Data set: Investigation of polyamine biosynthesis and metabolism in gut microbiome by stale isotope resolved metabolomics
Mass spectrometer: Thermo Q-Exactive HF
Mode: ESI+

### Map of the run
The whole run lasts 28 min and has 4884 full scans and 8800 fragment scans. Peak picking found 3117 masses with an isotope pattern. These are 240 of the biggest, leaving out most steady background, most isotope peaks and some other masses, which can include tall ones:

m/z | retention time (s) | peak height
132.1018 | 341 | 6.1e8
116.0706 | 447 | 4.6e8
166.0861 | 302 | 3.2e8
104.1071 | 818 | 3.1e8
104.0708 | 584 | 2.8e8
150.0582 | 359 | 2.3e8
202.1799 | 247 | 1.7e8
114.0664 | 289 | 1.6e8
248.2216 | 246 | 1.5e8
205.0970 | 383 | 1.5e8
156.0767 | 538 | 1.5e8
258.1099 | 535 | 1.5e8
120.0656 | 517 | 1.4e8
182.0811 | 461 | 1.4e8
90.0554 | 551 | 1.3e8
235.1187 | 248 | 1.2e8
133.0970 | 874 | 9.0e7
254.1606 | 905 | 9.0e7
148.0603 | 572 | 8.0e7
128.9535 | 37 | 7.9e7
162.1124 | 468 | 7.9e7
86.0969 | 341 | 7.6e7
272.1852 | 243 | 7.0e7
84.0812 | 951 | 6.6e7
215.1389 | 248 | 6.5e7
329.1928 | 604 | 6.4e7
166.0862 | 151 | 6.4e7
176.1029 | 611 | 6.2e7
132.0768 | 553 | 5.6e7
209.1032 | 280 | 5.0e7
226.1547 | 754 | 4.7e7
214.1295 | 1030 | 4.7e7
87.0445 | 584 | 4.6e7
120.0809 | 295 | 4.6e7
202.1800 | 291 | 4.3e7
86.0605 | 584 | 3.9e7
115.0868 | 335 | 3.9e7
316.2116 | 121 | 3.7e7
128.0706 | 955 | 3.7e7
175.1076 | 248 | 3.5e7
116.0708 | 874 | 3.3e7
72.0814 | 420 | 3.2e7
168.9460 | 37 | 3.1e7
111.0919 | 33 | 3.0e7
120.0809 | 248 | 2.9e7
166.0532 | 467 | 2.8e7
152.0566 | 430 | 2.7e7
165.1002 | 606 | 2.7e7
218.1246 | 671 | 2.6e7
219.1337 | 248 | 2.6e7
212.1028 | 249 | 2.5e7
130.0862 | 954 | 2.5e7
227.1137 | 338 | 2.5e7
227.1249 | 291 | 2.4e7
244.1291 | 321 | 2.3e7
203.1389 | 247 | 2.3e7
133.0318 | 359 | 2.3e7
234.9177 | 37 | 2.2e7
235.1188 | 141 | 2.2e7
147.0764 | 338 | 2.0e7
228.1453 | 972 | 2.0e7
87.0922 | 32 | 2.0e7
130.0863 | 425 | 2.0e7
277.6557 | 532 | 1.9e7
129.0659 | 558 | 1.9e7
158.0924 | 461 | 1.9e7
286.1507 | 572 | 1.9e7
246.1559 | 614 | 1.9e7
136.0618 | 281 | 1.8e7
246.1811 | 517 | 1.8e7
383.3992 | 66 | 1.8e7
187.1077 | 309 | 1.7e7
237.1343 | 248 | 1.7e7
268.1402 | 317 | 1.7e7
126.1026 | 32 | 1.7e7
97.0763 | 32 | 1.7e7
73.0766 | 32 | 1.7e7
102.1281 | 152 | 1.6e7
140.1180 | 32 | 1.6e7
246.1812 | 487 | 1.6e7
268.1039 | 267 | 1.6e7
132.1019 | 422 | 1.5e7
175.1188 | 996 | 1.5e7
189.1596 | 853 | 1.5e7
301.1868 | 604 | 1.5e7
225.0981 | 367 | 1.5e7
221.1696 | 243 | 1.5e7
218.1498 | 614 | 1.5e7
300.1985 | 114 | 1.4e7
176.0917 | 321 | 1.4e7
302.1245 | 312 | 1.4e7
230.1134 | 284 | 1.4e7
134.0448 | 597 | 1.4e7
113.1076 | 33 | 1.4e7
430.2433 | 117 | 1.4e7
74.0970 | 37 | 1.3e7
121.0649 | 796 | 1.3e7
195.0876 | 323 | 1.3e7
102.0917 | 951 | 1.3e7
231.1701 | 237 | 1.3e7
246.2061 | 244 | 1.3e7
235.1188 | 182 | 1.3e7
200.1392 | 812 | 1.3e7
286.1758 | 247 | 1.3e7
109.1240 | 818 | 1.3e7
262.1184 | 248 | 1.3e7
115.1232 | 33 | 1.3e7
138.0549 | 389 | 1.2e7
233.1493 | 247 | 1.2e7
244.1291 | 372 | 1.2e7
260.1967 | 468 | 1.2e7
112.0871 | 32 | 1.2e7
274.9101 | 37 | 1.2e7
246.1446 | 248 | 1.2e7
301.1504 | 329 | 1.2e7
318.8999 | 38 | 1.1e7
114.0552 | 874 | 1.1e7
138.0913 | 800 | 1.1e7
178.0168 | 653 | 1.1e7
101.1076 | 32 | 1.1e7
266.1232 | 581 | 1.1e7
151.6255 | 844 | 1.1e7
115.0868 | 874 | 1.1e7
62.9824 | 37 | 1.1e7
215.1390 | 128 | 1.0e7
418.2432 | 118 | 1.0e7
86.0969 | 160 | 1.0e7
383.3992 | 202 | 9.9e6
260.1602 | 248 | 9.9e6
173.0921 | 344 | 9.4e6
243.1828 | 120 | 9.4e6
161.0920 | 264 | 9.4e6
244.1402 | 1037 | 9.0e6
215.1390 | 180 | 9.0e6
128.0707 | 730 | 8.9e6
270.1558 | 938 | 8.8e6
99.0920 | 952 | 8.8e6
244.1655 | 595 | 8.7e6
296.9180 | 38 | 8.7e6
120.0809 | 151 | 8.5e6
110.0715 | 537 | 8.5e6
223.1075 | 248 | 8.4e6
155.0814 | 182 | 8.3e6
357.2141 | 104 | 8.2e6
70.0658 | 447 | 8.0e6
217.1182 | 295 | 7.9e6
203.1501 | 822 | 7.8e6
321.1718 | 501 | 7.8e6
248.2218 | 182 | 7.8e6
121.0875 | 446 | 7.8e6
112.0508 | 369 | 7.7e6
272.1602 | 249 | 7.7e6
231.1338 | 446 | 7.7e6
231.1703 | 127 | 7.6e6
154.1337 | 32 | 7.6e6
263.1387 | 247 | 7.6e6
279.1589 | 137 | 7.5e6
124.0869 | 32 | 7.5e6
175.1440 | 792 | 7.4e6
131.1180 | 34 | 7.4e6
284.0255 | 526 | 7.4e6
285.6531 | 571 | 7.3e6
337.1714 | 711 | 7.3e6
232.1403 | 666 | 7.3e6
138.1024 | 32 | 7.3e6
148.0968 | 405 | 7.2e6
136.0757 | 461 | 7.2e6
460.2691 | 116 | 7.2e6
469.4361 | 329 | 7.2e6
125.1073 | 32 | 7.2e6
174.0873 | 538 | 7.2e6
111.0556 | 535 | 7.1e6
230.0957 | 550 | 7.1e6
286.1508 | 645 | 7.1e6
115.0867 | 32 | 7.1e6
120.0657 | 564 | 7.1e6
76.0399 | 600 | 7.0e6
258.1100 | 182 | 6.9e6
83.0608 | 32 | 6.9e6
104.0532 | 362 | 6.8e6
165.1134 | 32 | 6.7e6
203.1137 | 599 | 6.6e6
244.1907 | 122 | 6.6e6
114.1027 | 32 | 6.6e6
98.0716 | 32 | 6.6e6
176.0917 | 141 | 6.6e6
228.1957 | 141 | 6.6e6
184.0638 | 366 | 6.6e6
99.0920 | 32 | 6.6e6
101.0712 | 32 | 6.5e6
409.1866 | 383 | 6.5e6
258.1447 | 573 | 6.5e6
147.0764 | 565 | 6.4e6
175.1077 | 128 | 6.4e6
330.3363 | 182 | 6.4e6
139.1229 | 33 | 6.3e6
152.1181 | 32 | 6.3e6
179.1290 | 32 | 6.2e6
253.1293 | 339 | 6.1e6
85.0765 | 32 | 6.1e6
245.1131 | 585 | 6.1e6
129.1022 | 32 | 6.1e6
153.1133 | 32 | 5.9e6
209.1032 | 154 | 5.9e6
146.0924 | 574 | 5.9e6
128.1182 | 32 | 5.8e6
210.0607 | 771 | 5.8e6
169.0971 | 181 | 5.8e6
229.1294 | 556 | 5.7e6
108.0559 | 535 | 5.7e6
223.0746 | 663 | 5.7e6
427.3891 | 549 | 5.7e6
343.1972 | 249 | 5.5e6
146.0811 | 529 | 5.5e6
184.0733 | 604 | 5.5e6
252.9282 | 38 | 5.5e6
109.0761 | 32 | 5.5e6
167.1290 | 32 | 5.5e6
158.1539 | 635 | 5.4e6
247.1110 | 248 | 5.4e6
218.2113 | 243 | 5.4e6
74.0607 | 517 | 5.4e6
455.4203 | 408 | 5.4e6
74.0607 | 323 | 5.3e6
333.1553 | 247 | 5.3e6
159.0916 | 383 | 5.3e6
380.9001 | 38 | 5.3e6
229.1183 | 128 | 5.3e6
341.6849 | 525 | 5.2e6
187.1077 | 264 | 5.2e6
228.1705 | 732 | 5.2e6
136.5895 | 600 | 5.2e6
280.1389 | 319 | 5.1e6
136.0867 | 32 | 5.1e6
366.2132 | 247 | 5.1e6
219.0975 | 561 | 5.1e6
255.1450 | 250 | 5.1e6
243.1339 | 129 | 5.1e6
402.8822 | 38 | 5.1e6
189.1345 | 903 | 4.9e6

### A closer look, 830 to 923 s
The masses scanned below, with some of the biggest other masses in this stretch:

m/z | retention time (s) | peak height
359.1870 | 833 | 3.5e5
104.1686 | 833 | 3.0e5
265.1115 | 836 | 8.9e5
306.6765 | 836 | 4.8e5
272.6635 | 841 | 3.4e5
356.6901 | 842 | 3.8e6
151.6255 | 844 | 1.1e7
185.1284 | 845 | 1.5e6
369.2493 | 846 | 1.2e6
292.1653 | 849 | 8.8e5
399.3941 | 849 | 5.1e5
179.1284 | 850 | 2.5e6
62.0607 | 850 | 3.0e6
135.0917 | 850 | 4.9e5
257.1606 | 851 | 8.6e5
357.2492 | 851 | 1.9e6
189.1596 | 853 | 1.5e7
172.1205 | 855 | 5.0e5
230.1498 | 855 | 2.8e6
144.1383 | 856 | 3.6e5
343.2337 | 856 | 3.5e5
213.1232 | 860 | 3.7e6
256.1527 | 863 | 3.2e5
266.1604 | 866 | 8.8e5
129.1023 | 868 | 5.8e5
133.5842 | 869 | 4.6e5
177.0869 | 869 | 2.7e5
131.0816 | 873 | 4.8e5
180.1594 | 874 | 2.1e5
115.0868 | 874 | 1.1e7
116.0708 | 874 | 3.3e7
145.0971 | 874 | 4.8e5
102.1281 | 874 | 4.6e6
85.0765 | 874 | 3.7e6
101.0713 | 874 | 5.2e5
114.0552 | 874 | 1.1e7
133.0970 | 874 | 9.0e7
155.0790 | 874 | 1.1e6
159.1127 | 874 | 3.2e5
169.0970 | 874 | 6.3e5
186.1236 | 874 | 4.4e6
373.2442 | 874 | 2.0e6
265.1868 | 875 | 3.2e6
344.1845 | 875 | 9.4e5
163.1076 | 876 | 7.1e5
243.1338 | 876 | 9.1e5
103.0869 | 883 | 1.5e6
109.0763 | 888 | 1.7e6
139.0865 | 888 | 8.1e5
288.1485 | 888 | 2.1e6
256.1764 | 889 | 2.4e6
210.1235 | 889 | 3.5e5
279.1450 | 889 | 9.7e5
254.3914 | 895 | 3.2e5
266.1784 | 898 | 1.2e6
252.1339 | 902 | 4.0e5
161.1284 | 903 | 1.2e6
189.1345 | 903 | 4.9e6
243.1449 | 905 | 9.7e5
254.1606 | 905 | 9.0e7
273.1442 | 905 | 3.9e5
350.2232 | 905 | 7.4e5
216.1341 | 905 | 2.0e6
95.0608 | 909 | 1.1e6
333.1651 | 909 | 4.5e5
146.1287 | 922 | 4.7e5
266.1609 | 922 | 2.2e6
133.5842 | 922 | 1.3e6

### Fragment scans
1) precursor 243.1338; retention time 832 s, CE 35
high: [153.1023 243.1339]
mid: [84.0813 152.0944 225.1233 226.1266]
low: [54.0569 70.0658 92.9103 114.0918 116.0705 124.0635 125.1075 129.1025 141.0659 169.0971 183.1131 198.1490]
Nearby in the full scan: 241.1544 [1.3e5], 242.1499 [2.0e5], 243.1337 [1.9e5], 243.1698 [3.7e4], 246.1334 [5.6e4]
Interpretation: The ion is C11H19N2O4+.
Annotated peaks: m/z 243.1339 precursor | m/z 225.1233 C11H17N2O3+ loss of H2O | m/z 183.1131 C9H15N2O2+ loss of C2H4O2 | m/z 169.0971 C8H13N2O2+ loss of C3H6O2 | m/z 153.1023 C8H13N2O+ loss of C3H6O3 | m/z 152.0944 C8H12N2O+• | m/z 141.0659 C6H9N2O2+ loss of C5H10O2 | m/z 129.1025 C6H13N2O+ loss of C5H6O3 | m/z 125.1075 C7H13N2+ loss of C4H6O4 | m/z 116.0705 C5H10NO2+ loss of C6H9NO2 | m/z 114.0918 C6H12NO+ loss of C5H7NO3 | m/z 84.0813 C5H10N+ loss of C6H9NO4 | m/z 70.0658 C4H8N+ loss of C7H11NO4

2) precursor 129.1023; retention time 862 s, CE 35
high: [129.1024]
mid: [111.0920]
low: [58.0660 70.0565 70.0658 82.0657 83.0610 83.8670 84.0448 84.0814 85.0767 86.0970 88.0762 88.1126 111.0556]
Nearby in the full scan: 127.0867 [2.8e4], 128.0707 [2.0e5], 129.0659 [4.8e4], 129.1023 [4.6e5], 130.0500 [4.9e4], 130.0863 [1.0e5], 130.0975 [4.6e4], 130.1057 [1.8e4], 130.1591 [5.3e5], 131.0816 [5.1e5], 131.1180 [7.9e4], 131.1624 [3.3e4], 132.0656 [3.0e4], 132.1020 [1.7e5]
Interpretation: The ion is C6H13N2O+.
Annotated peaks: m/z 129.1024 precursor | m/z 111.0920 C6H11N2+ loss of H2O | m/z 88.0762 C4H10NO+ loss of C2H3N | m/z 86.0970 C5H12N+ loss of HNCO | m/z 85.0767 C4H9N2+ loss of C2H4O | m/z 84.0814 C5H10N+ loss of CH3NO | m/z 84.0448 C4H6NO+ loss of C2H7N | m/z 83.0610 C4H7N2+ loss of C2H6O | m/z 82.0657 C5H8N+ loss of CH5NO | m/z 70.0658 C4H8N+ loss of C2H5NO | m/z 58.0660 C3H8N+ loss of C3H5NO

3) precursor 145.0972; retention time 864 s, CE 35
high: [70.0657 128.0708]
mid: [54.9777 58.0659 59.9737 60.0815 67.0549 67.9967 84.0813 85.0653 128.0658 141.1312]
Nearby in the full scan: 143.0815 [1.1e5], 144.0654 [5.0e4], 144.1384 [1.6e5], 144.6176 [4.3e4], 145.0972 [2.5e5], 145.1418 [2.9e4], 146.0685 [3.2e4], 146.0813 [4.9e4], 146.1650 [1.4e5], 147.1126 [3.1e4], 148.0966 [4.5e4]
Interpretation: The ion is C6H13N2O2+.
Annotated peaks: m/z 128.0708 C6H10NO2+ loss of NH3 | m/z 85.0653 C5H9O+ loss of CH4N2O | m/z 84.0813 C5H10N+ loss of CH3NO2 | m/z 70.0657 C4H8N+ loss of C2H5NO2 | m/z 67.0549 C5H7+ loss of CH6N2O2 | m/z 60.0815 C3H10N+ loss of C3H3NO2 | m/z 58.0659 C3H8N+ loss of C3H5NO2

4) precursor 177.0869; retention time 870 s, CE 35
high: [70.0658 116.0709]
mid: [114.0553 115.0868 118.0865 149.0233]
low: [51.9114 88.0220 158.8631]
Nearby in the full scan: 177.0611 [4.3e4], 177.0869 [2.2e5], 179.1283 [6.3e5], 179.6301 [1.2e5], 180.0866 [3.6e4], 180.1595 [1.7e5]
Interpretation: C6H13N2O4+; most likely C6H12N2O4 as [M+H]+. No structure assigned. Class: Carboxylic acids and derivatives.
Candidates for C6H12N2O4 [M+H]+, with the chance of each: 0.22 2-amino-5-(carboxyamino)pentanoic acid, NC(CCCNC(=O)O)C(=O)O | 0.13 5-amino-2-(carboxyamino)pentanoic acid, NCCCC(NC(=O)O)C(=O)O | 0.65 not listed
Annotated peaks: m/z 118.0865 C5H12NO2+ loss of CHNO2 | m/z 116.0709 C5H10NO2+ loss of CH3NO2 | m/z 115.0868 C5H11N2O+ loss of CH2O3 | m/z 114.0553 C5H8NO2+ loss of CH5NO2 | m/z 70.0658 C4H8N+ loss of C2H5NO4

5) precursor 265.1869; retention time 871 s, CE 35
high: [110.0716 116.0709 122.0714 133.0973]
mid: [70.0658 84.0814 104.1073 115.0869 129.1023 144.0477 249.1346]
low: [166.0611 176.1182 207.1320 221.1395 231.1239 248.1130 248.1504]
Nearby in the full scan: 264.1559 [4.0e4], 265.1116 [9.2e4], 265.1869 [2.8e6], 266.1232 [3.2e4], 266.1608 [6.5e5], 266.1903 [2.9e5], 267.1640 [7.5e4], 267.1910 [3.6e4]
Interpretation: The ion is C10H25N4O4+. Class: Carboxylic acids and derivatives.
Annotated peaks: m/z 176.1182 C10H14N3+ | m/z 133.0973 C5H13N2O2+ loss of C5H12N2O2 | m/z 129.1023 C6H13N2O+ loss of C4H12N2O3 | m/z 122.0714 C6H8N3+ | m/z 116.0709 C5H10NO2+ loss of C5H15N3O2 | m/z 115.0869 C5H11N2O+ loss of C5H14N2O3 | m/z 110.0716 C5H8N3+ | m/z 104.1073 C5H14NO+ loss of C5H11N3O3 | m/z 84.0814 C5H10N+ loss of C5H15N3O4 | m/z 70.0658 C4H8N+ loss of C6H17N3O4

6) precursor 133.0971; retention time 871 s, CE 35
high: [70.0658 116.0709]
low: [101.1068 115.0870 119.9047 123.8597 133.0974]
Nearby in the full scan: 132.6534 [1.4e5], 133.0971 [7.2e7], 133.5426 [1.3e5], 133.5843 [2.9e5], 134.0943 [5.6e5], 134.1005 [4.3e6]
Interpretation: The ion is C5H13N2O2+. May be an in-source fragment.
Annotated peaks: m/z 133.0974 precursor | m/z 116.0709 C5H10NO2+ loss of NH3 | m/z 115.0870 C5H11N2O+ loss of H2O | m/z 70.0658 C4H8N+ loss of CH5NO2

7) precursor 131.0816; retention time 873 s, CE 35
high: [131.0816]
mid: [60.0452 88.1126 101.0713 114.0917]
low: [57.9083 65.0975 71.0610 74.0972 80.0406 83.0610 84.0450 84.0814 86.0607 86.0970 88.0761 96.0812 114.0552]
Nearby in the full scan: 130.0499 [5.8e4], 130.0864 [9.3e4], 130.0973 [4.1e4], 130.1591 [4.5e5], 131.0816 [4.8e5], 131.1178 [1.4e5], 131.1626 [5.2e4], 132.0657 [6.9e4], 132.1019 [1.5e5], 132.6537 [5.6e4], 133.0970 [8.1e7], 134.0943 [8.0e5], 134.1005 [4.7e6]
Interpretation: The ion is C5H11N2O2+.

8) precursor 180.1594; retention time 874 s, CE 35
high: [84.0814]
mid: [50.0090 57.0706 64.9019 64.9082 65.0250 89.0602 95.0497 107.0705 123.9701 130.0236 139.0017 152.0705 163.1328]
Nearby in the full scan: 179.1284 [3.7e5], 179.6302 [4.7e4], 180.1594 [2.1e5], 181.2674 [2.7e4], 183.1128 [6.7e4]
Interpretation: The ion is C8H22NO3+.
Annotated peaks: m/z 163.1328 C8H19O3+ loss of NH3 | m/z 107.0705 C4H11O3+ loss of C4H11N | m/z 89.0602 C4H9O2+ | m/z 84.0814 C5H10N+ | m/z 57.0706 C4H9+

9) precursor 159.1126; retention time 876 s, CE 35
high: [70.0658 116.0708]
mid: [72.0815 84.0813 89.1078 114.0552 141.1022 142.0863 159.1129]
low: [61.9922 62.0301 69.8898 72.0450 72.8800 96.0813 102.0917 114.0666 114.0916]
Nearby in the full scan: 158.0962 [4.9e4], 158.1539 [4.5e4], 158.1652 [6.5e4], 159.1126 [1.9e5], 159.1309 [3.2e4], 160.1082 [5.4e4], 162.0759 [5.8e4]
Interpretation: C7H15N2O2+; most likely C7H14N2O2 as [M+H]+. No structure assigned.
Candidates for C7H14N2O2 [M+H]+, with the chance of each: 0.08 CC(=O)C(=O)NCCCCN (in silico) | 0.03 NCCCCNC(=O)C=CO (in silico) | 0.89 not listed
Annotated peaks: m/z 159.1129 precursor | m/z 142.0863 C7H12NO2+ loss of NH3 | m/z 141.1022 C7H13N2O+ loss of H2O | m/z 116.0708 C5H10NO2+ loss of C2H5N | m/z 114.0916 C6H12NO+ loss of CH3NO | m/z 114.0552 C5H8NO2+ loss of C2H7N | m/z 102.0917 C5H12NO+ loss of C2H3NO | m/z 96.0813 C6H10N+ loss of CH5NO2 | m/z 89.1078 C4H13N2+ loss of C3H2O2 | m/z 84.0813 C5H10N+ loss of C2H5NO2 | m/z 72.0815 C4H10N+ loss of C3H5NO2 | m/z 72.0450 C3H6NO+ loss of C4H9NO | m/z 70.0658 C4H8N+ loss of C3H7NO2

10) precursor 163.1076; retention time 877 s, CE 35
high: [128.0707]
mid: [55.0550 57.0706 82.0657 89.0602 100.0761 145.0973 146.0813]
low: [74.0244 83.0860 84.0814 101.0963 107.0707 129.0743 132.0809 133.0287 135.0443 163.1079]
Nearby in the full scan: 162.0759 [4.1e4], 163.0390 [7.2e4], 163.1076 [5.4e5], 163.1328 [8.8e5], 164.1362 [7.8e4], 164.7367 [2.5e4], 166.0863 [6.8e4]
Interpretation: C6H15N2O3+; most likely C6H14N2O3 as [M+H]+. No structure assigned.
Candidates for C6H14N2O3 [M+H]+, with the chance of each: 0.44 5-hydroxylysine, NCC(O)CCC(N)C(=O)O | 0.13 2,6-diamino-6-hydroxyhexanoic acid, NC(O)CCCC(N)C(=O)O | 0.05 4-hydroxylysine, NCCC(O)CC(N)C(=O)O | 0.38 not listed
Annotated peaks: m/z 163.1079 precursor | m/z 146.0813 C6H12NO3+ loss of NH3 | m/z 145.0973 C6H13N2O2+ loss of H2O | m/z 128.0707 C6H10NO2+ loss of H2O + NH3 | m/z 100.0761 C5H10NO+ loss of CH5NO2 | m/z 89.0602 C4H9O2+ loss of C2H6N2O | m/z 84.0814 C5H10N+ loss of CH5NO3 | m/z 82.0657 C5H8N+ | m/z 74.0244 C2H4NO2+ loss of C4H11NO | m/z 57.0706 C4H9+ loss of C2H6N2O3 | m/z 55.0550 C4H7+ loss of C2H8N2O3

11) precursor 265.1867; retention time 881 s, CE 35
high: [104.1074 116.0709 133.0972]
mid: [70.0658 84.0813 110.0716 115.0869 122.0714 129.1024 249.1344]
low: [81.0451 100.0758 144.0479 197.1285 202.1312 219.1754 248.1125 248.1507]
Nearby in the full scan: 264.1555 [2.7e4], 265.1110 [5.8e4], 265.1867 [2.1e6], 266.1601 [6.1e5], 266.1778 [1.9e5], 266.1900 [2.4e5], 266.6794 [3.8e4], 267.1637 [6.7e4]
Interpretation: Appears at about the same time as scan 6, and the two masses fit one molecule, C5H12N2O2, as [M+H]+ there and [2M+H]+ here. That would make the ion C10H25N4O4+.
Annotated peaks: m/z 133.0972 C5H13N2O2+ loss of C5H12N2O2 | m/z 129.1024 C6H13N2O+ loss of C4H12N2O3 | m/z 122.0714 C6H8N3+ | m/z 116.0709 C5H10NO2+ loss of C5H15N3O2 | m/z 115.0869 C5H11N2O+ loss of C5H14N2O3 | m/z 110.0716 C5H8N3+ | m/z 104.1074 C5H14NO+ loss of C5H11N3O3 | m/z 100.0758 C5H10NO+ loss of C5H15N3O3 | m/z 84.0813 C5H10N+ loss of C5H15N3O4 | m/z 70.0658 C4H8N+ loss of C6H17N3O4

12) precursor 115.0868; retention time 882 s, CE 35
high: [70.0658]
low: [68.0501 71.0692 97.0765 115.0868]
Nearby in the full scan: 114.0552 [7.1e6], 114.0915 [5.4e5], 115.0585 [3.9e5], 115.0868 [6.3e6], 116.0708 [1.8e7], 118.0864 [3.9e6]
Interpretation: Elutes with scan 6, and the two masses fit one molecule, C5H12N2O2, as [M+H]+ there and [M+H-H2O]+ here. That would make the ion C5H11N2O+.
Candidates, with the chance of each: 0.23 3-aminopiperidin-2-one, NC1CCCNC1=O as [M+H]+ | 0.18 Ornithine, NCCCC(N)C(=O)O as [M+H-H2O]+ | 0.11 prolinamide, NC(=O)C1CCCN1 as [M+H]+ | 0.48 not listed
Annotated peaks: m/z 115.0868 precursor | m/z 70.0658 C4H8N+ loss of CH3NO

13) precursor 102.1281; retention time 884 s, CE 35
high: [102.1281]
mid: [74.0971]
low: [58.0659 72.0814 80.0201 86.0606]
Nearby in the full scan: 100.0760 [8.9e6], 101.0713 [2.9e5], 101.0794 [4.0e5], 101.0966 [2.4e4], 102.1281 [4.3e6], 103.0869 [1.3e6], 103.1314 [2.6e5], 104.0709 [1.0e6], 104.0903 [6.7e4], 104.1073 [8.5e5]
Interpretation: The ion is C6H16N+. Class: Organonitrogen compounds.
Candidates for C6H15N [M+H]+, with the chance of each: 0.41 Triethylamine, CCN(CC)CC | 0.13 hexylamine, CCCCCCN | 0.07 methanidyl(pentan-2-yl)azanium, [CH2-][NH2+]C(C)CCC | 0.39 not listed
Annotated peaks: m/z 102.1281 precursor | m/z 74.0971 C4H12N+ loss of C2H4 | m/z 72.0814 C4H10N+ loss of C2H6 | m/z 58.0659 C3H8N+ loss of C3H8

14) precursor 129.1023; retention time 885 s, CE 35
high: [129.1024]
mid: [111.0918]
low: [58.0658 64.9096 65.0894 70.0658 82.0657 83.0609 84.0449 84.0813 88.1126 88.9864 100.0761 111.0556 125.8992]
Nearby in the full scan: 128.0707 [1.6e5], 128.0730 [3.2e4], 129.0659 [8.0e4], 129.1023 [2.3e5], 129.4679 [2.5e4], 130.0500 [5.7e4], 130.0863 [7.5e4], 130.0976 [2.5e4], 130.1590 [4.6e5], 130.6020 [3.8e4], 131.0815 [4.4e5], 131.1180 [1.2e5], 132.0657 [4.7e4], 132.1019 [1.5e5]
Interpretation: The ion is C6H13N2O+. May be an in-source fragment.
Annotated peaks: m/z 129.1024 precursor | m/z 111.0918 C6H11N2+ loss of H2O | m/z 100.0761 C5H10NO+ loss of CH3N | m/z 84.0813 C5H10N+ loss of CH3NO | m/z 84.0449 C4H6NO+ loss of C2H7N | m/z 83.0609 C4H7N2+ loss of C2H6O | m/z 82.0657 C5H8N+ loss of CH5NO | m/z 70.0658 C4H8N+ loss of C2H5NO | m/z 58.0658 C3H8N+ loss of C3H5NO

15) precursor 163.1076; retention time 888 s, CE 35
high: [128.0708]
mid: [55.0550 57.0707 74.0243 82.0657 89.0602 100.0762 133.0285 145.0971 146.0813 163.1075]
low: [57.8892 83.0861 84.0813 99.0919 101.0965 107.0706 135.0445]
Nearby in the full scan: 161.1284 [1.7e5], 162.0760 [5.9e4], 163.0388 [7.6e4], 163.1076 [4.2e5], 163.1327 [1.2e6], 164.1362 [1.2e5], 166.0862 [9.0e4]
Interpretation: C6H15N2O3+; most likely C6H14N2O3 as [M+H]+. No structure assigned.
Candidates for C6H14N2O3 [M+H]+, with the chance of each: 0.44 5-hydroxylysine, NCC(O)CCC(N)C(=O)O | 0.13 2,6-diamino-6-hydroxyhexanoic acid, NC(O)CCCC(N)C(=O)O | 0.05 4-hydroxylysine, NCCC(O)CC(N)C(=O)O | 0.38 not listed
Annotated peaks: m/z 163.1075 precursor | m/z 146.0813 C6H12NO3+ loss of NH3 | m/z 145.0971 C6H13N2O2+ loss of H2O | m/z 128.0708 C6H10NO2+ loss of H2O + NH3 | m/z 107.0706 C4H11O3+ loss of C2H4N2 | m/z 100.0762 C5H10NO+ loss of CH5NO2 | m/z 99.0919 C5H11N2+ loss of CH2O2 + H2O | m/z 89.0602 C4H9O2+ loss of C2H6N2O | m/z 84.0813 C5H10N+ loss of CH5NO3 | m/z 82.0657 C5H8N+ | m/z 74.0243 C2H4NO2+ loss of C4H11NO | m/z 57.0707 C4H9+ loss of C2H6N2O3 | m/z 55.0550 C4H7+ loss of C2H8N2O3

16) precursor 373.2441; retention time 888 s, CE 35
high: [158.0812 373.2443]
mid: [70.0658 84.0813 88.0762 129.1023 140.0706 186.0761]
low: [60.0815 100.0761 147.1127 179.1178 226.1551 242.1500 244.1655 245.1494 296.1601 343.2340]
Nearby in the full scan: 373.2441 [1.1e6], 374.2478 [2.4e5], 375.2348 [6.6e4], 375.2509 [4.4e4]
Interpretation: Ion formula probably C17H33N4O5+.
Annotated peaks: m/z 373.2443 precursor | m/z 343.2340 C16H31N4O4+ loss of CH2O | m/z 245.1494 C11H21N2O4+ loss of C6H12N2O | m/z 244.1655 C11H22N3O3+ loss of C6H11NO2 | m/z 242.1500 C11H20N3O3+ loss of C6H13NO2 | m/z 226.1551 C11H20N3O2+ loss of C6H13NO3 | m/z 186.0761 C8H12NO4+ loss of C9H21N3O | m/z 179.1178 C10H15N2O+ loss of C7H18N2O4 | m/z 158.0812 C7H12NO3+ | m/z 147.1127 C6H15N2O2+ | m/z 140.0706 C7H10NO2+ | m/z 129.1023 C6H13N2O+ | m/z 100.0761 C5H10NO+ | m/z 88.0762 C4H10NO+ | m/z 84.0813 C5H10N+ | m/z 70.0658 C4H8N+ | m/z 60.0815 C3H10N+

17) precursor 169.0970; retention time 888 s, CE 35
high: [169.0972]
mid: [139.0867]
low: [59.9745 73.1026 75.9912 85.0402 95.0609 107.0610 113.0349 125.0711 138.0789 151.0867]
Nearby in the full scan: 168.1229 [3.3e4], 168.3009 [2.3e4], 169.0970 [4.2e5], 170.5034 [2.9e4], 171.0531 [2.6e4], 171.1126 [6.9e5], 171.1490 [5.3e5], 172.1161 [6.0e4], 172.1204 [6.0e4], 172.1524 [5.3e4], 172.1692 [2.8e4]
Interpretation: The ion is C8H13N2O2+.
Annotated peaks: m/z 169.0972 precursor | m/z 151.0867 C8H11N2O+ loss of H2O | m/z 139.0867 C7H11N2O+ loss of CH2O | m/z 138.0789 C7H10N2O+• | m/z 125.0711 C6H9N2O+ loss of C2H4O | m/z 113.0349 C4H5N2O2+ loss of C4H8 | m/z 107.0610 C6H7N2+ loss of C2H6O2 | m/z 95.0609 C5H7N2+ loss of C3H6O2 | m/z 85.0402 C3H5N2O+ loss of C5H8O

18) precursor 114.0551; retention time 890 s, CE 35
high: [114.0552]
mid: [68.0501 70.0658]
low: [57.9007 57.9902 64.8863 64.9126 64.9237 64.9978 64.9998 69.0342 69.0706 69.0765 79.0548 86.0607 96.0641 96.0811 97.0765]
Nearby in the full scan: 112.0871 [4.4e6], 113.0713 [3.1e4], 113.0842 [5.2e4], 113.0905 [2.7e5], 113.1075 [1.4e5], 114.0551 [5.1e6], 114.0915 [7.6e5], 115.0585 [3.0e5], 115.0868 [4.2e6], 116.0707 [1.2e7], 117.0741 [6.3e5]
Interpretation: C5H8NO2+; most likely C5H7NO2 as [M+H]+. No structure assigned.
Candidates for C5H7NO2 [M+H]+, with the chance of each: 0.26 3,4-Dihydro-2H-pyrrole-5-carboxylic acid, O=C(O)C1=NCCC1 | 0.74 not listed
Annotated peaks: m/z 114.0552 precursor | m/z 70.0658 C4H8N+ loss of CO2 | m/z 68.0501 C4H6N+ loss of CH2O2

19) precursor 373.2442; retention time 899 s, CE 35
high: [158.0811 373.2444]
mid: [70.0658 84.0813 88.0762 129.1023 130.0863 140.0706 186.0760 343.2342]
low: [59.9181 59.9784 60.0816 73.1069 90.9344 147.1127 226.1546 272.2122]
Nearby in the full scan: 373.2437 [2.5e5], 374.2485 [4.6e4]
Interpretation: Ion formula probably C17H33N4O5+.
Annotated peaks: m/z 373.2444 precursor | m/z 343.2342 C16H31N4O4+ loss of CH2O | m/z 226.1546 C11H20N3O2+ loss of C6H13NO3 | m/z 186.0760 C8H12NO4+ loss of C9H21N3O | m/z 158.0811 C7H12NO3+ | m/z 147.1127 C6H15N2O2+ | m/z 140.0706 C7H10NO2+ | m/z 130.0863 C6H12NO2+ | m/z 129.1023 C6H13N2O+ | m/z 88.0762 C4H10NO+ | m/z 84.0813 C5H10N+ | m/z 70.0658 C4H8N+ | m/z 60.0816 C3H10N+

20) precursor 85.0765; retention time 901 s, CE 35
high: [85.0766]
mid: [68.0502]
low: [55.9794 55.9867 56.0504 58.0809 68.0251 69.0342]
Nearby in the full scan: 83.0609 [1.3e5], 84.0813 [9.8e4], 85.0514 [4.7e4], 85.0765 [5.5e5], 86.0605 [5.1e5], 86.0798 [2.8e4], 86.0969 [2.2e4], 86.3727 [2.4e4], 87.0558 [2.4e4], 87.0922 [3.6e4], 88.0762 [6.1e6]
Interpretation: C4H9N2+; most likely C4H8N2 as [M+H]+. No structure assigned.
Annotated peaks: m/z 85.0766 precursor | m/z 68.0502 C4H6N+ loss of NH3 | m/z 56.0504 C3H6N+ loss of CH3N

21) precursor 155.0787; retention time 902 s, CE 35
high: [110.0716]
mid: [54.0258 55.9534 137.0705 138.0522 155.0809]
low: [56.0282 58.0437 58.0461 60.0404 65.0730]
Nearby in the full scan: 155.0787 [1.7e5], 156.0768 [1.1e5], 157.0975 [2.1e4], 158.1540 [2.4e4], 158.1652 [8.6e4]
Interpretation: This mass peaks at the same time as that of scan 6, and together they fit one molecule, C5H12N2O2, as [M+H]+ there and [M+Na]+ here. So this ion is probably C5H12N2NaO2+.

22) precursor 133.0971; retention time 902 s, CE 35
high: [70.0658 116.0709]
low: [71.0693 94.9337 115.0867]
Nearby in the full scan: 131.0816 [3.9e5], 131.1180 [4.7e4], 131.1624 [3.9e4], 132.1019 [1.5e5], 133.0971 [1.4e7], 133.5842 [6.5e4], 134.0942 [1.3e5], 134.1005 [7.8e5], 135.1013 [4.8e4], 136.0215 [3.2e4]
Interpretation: [M+H]+ of C5H12N2O2, probably Ornithine, NCCCC(N)C(=O)O.
Candidates for C5H12N2O2 [M+H]+, with the chance of each: 0.83 Ornithine, NCCCC(N)C(=O)O | 0.17 not listed
Annotated peaks: m/z 116.0709 C5H10NO2+ loss of NH3 | m/z 115.0867 C5H11N2O+ loss of H2O | m/z 70.0658 C4H8N+ loss of CH5NO2

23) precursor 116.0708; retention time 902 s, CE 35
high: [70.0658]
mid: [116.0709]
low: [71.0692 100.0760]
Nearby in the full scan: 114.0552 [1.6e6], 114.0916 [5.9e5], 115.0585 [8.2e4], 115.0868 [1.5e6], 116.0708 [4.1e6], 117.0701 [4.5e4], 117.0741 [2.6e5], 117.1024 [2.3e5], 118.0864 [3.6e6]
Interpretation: Appears at about the same time as scan 22, and together they fit one molecule, C5H12N2O2, as [M+H]+ there and [M+H-NH3]+ here. So this ion is probably C5H10NO2+.
Annotated peaks: m/z 116.0709 precursor | m/z 70.0658 C4H8N+ loss of CH2O2

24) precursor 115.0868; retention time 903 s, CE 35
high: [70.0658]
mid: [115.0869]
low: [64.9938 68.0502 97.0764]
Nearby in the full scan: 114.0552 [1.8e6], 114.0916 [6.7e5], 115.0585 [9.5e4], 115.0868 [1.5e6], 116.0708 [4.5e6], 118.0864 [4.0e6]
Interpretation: Appears at about the same time as scan 22, and the two masses fit one molecule, C5H12N2O2, as [M+H]+ there and [M+H-H2O]+ here. The ion is then C5H11N2O+.
Candidates, with the chance of each: 0.23 3-aminopiperidin-2-one, NC1CCCNC1=O as [M+H]+ | 0.18 Ornithine, NCCCC(N)C(=O)O as [M+H-H2O]+ | 0.11 prolinamide, NC(=O)C1CCCN1 as [M+H]+ | 0.48 not listed
Annotated peaks: m/z 115.0869 precursor | m/z 70.0658 C4H8N+ loss of CH3NO | m/z 68.0502 C4H6N+ loss of CH5NO

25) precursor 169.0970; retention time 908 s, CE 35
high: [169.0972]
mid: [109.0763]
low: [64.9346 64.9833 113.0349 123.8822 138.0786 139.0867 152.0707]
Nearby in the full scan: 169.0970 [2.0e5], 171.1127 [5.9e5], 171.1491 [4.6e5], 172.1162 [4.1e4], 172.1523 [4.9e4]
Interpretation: The ion is C8H13N2O2+.
Annotated peaks: m/z 169.0972 precursor | m/z 152.0707 C8H10NO2+ loss of NH3 | m/z 139.0867 C7H11N2O+ loss of CH2O | m/z 138.0786 C7H10N2O+• | m/z 113.0349 C4H5N2O2+ loss of C4H8 | m/z 109.0763 C6H9N2+ loss of C2H4O2

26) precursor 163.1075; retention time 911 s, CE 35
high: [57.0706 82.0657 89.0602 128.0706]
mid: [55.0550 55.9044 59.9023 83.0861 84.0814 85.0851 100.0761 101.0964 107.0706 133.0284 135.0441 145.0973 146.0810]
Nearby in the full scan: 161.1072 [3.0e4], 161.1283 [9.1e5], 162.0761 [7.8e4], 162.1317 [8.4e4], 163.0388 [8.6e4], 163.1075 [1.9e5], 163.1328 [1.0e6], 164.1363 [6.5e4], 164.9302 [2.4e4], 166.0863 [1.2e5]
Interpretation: C6H15N2O3+; most likely C6H14N2O3 as [M+H]+. No structure assigned. Class: Carboxylic acids and derivatives.
Candidates for C6H14N2O3 [M+H]+, with the chance of each: 0.44 5-hydroxylysine, NCC(O)CCC(N)C(=O)O | 0.13 2,6-diamino-6-hydroxyhexanoic acid, NC(O)CCCC(N)C(=O)O | 0.05 4-hydroxylysine, NCCC(O)CC(N)C(=O)O | 0.38 not listed
Annotated peaks: m/z 146.0810 C6H12NO3+ loss of NH3 | m/z 145.0973 C6H13N2O2+ loss of H2O | m/z 128.0706 C6H10NO2+ loss of H2O + NH3 | m/z 107.0706 C4H11O3+ loss of C2H4N2 | m/z 100.0761 C5H10NO+ loss of CH5NO2 | m/z 89.0602 C4H9O2+ loss of C2H6N2O | m/z 84.0814 C5H10N+ loss of CH5NO3 | m/z 82.0657 C5H8N+ | m/z 57.0706 C4H9+ loss of C2H6N2O3 | m/z 55.0550 C4H7+ loss of C2H8N2O3

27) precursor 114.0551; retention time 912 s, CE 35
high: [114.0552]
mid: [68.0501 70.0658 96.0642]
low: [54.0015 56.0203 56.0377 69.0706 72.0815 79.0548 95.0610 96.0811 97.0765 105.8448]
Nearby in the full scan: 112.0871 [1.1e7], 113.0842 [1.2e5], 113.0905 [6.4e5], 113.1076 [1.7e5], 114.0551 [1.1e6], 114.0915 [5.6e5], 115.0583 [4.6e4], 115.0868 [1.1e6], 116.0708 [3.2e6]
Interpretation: C5H8NO2+; most likely C5H7NO2 as [M+H]+. No structure assigned.
Candidates for C5H7NO2 [M+H]+, with the chance of each: 0.43 3,4-Dihydro-2H-pyrrole-5-carboxylic acid, O=C(O)C1=NCCC1 | 0.57 not listed
Annotated peaks: m/z 114.0552 precursor | m/z 70.0658 C4H8N+ loss of CO2 | m/z 68.0501 C4H6N+ loss of CH2O2

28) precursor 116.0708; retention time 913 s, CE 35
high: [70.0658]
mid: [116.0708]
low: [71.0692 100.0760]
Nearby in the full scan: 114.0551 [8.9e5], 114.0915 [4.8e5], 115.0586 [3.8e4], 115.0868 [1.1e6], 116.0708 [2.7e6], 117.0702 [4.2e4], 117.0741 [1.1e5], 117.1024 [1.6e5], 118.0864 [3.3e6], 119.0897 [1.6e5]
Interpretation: Comes out with scan 22, and together they fit one molecule, C5H12N2O2, as [M+H]+ there and [M+H-NH3]+ here. So this ion is probably C5H10NO2+.
Candidates for C5H9NO2 [M+H]+, with the chance of each: 0.18 Proline, O=C(O)C1CCCN1 | 0.82 not listed
Annotated peaks: m/z 116.0708 precursor | m/z 70.0658 C4H8N+ loss of CH2O2

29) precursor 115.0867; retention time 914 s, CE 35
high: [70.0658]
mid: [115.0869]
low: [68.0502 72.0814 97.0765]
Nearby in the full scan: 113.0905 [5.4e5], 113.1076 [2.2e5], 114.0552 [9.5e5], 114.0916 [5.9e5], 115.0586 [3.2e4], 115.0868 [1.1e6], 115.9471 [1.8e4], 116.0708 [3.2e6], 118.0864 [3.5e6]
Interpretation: Elutes with scan 22, and the two masses fit one molecule, C5H12N2O2, as [M+H]+ there and [M+H-H2O]+ here. The ion is then C5H11N2O+.
Candidates, with the chance of each: 0.22 3-aminopiperidin-2-one, NC1CCCNC1=O as [M+H]+ | 0.22 Ornithine, NCCCC(N)C(=O)O as [M+H-H2O]+ | 0.07 prolinamide, NC(=O)C1CCCN1 as [M+H]+ | 0.49 not listed
Annotated peaks: m/z 115.0869 precursor | m/z 70.0658 C4H8N+ loss of CH3NO

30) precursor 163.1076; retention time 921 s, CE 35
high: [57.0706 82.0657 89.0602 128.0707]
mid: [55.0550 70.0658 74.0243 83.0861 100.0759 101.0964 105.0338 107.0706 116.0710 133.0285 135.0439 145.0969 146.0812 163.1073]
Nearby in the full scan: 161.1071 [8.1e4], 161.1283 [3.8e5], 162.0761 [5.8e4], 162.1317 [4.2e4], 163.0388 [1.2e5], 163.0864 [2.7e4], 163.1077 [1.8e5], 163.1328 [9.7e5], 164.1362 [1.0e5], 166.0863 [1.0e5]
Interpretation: C6H15N2O3+; most likely C6H14N2O3 as [M+H]+. No structure assigned. Class: Carboxylic acids and derivatives.
Candidates for C6H14N2O3 [M+H]+, with the chance of each: 0.44 5-hydroxylysine, NCC(O)CCC(N)C(=O)O | 0.13 2,6-diamino-6-hydroxyhexanoic acid, NC(O)CCCC(N)C(=O)O | 0.05 4-hydroxylysine, NCCC(O)CC(N)C(=O)O | 0.38 not listed
Annotated peaks: m/z 163.1073 precursor | m/z 146.0812 C6H12NO3+ loss of NH3 | m/z 145.0969 C6H13N2O2+ loss of H2O | m/z 128.0707 C6H10NO2+ loss of H2O + NH3 | m/z 116.0710 C5H10NO2+ loss of CH5NO | m/z 107.0706 C4H11O3+ loss of C2H4N2 | m/z 100.0759 C5H10NO+ loss of CH5NO2 | m/z 89.0602 C4H9O2+ loss of C2H6N2O | m/z 82.0657 C5H8N+ | m/z 74.0243 C2H4NO2+ loss of C4H11NO | m/z 70.0658 C4H8N+ loss of C2H7NO3 | m/z 57.0706 C4H9+ loss of C2H6N2O3 | m/z 55.0550 C4H7+ loss of C2H8N2O3

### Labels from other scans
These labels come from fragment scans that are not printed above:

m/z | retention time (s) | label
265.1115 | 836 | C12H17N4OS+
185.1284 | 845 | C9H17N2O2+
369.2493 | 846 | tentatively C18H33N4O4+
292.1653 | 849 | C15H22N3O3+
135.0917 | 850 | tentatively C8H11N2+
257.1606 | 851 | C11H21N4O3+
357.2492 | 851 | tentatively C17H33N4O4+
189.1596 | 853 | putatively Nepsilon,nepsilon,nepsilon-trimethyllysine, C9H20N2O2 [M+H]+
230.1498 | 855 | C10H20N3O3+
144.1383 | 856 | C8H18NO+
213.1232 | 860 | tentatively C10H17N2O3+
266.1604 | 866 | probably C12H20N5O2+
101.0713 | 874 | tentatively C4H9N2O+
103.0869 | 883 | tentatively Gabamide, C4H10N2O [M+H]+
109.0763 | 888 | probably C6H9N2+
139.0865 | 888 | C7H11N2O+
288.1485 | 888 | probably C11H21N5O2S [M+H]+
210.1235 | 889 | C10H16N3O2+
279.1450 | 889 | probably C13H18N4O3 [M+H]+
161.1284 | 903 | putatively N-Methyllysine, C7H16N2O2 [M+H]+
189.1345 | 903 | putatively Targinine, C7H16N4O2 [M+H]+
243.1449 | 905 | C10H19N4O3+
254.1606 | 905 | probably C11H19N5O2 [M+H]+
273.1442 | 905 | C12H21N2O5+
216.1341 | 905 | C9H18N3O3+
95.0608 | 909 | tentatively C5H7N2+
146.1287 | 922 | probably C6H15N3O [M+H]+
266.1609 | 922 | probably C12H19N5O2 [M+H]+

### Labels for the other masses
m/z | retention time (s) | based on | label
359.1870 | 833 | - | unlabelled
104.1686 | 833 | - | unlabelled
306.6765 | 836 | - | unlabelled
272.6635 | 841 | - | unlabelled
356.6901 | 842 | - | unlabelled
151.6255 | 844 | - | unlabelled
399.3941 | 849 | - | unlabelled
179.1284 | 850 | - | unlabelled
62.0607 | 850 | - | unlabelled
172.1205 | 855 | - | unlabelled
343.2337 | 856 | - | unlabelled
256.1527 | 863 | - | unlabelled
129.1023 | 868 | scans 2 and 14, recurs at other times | C6H13N2O+ (perhaps background, or a peak's tail)
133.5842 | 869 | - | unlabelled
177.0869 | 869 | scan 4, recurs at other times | probably C6H12N2O4 [M+H]+ (perhaps background, or a peak's tail)
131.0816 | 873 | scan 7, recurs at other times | probably C5H11N2O2+ (perhaps background, or a peak's tail)
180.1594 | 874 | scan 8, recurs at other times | C8H22NO3+ (perhaps background, or a peak's tail)
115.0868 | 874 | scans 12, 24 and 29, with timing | probably [M+H-H2O]+ of the molecule that gives 133.0970 (likely Ornithine)
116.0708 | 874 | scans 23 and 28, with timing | probably [M+H-NH3]+ of the molecule that gives 133.0970 (likely Ornithine)
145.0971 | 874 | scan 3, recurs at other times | C6H13N2O2+ (perhaps background, or a peak's tail)
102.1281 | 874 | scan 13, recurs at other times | C6H16N+ (perhaps background, or a peak's tail)
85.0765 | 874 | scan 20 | probably C4H8N2 [M+H]+
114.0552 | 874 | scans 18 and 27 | probably C5H7NO2 [M+H]+
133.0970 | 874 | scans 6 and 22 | likely Ornithine, C5H12N2O2 [M+H]+
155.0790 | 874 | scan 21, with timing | probably [M+Na]+ of the molecule that gives 133.0970 (likely Ornithine)
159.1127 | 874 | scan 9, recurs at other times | probably C7H14N2O2 [M+H]+ (perhaps background, or a peak's tail)
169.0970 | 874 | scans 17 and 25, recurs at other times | C8H13N2O2+ (perhaps background, or a peak's tail)
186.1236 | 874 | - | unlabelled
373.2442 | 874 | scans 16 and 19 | tentatively C17H33N4O5+
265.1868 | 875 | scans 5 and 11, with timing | probably [2M+H]+ of the molecule that gives 133.0970 (likely Ornithine)
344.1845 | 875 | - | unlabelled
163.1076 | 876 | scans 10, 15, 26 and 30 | probably C6H14N2O3 [M+H]+
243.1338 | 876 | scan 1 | C11H19N2O4+
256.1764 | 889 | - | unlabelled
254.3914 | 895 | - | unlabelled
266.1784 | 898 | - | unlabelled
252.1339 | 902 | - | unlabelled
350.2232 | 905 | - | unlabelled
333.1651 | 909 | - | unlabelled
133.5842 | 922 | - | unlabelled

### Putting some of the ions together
- At 874 s, 5 masses probably come from one molecule, likely Ornithine (C5H12N2O2): 133.0970 [M+H]+, 155.0790 [M+Na]+, 115.0868 [M+H-H2O]+, 265.1868 [2M+H]+ and 116.0708 [M+H-NH3]+.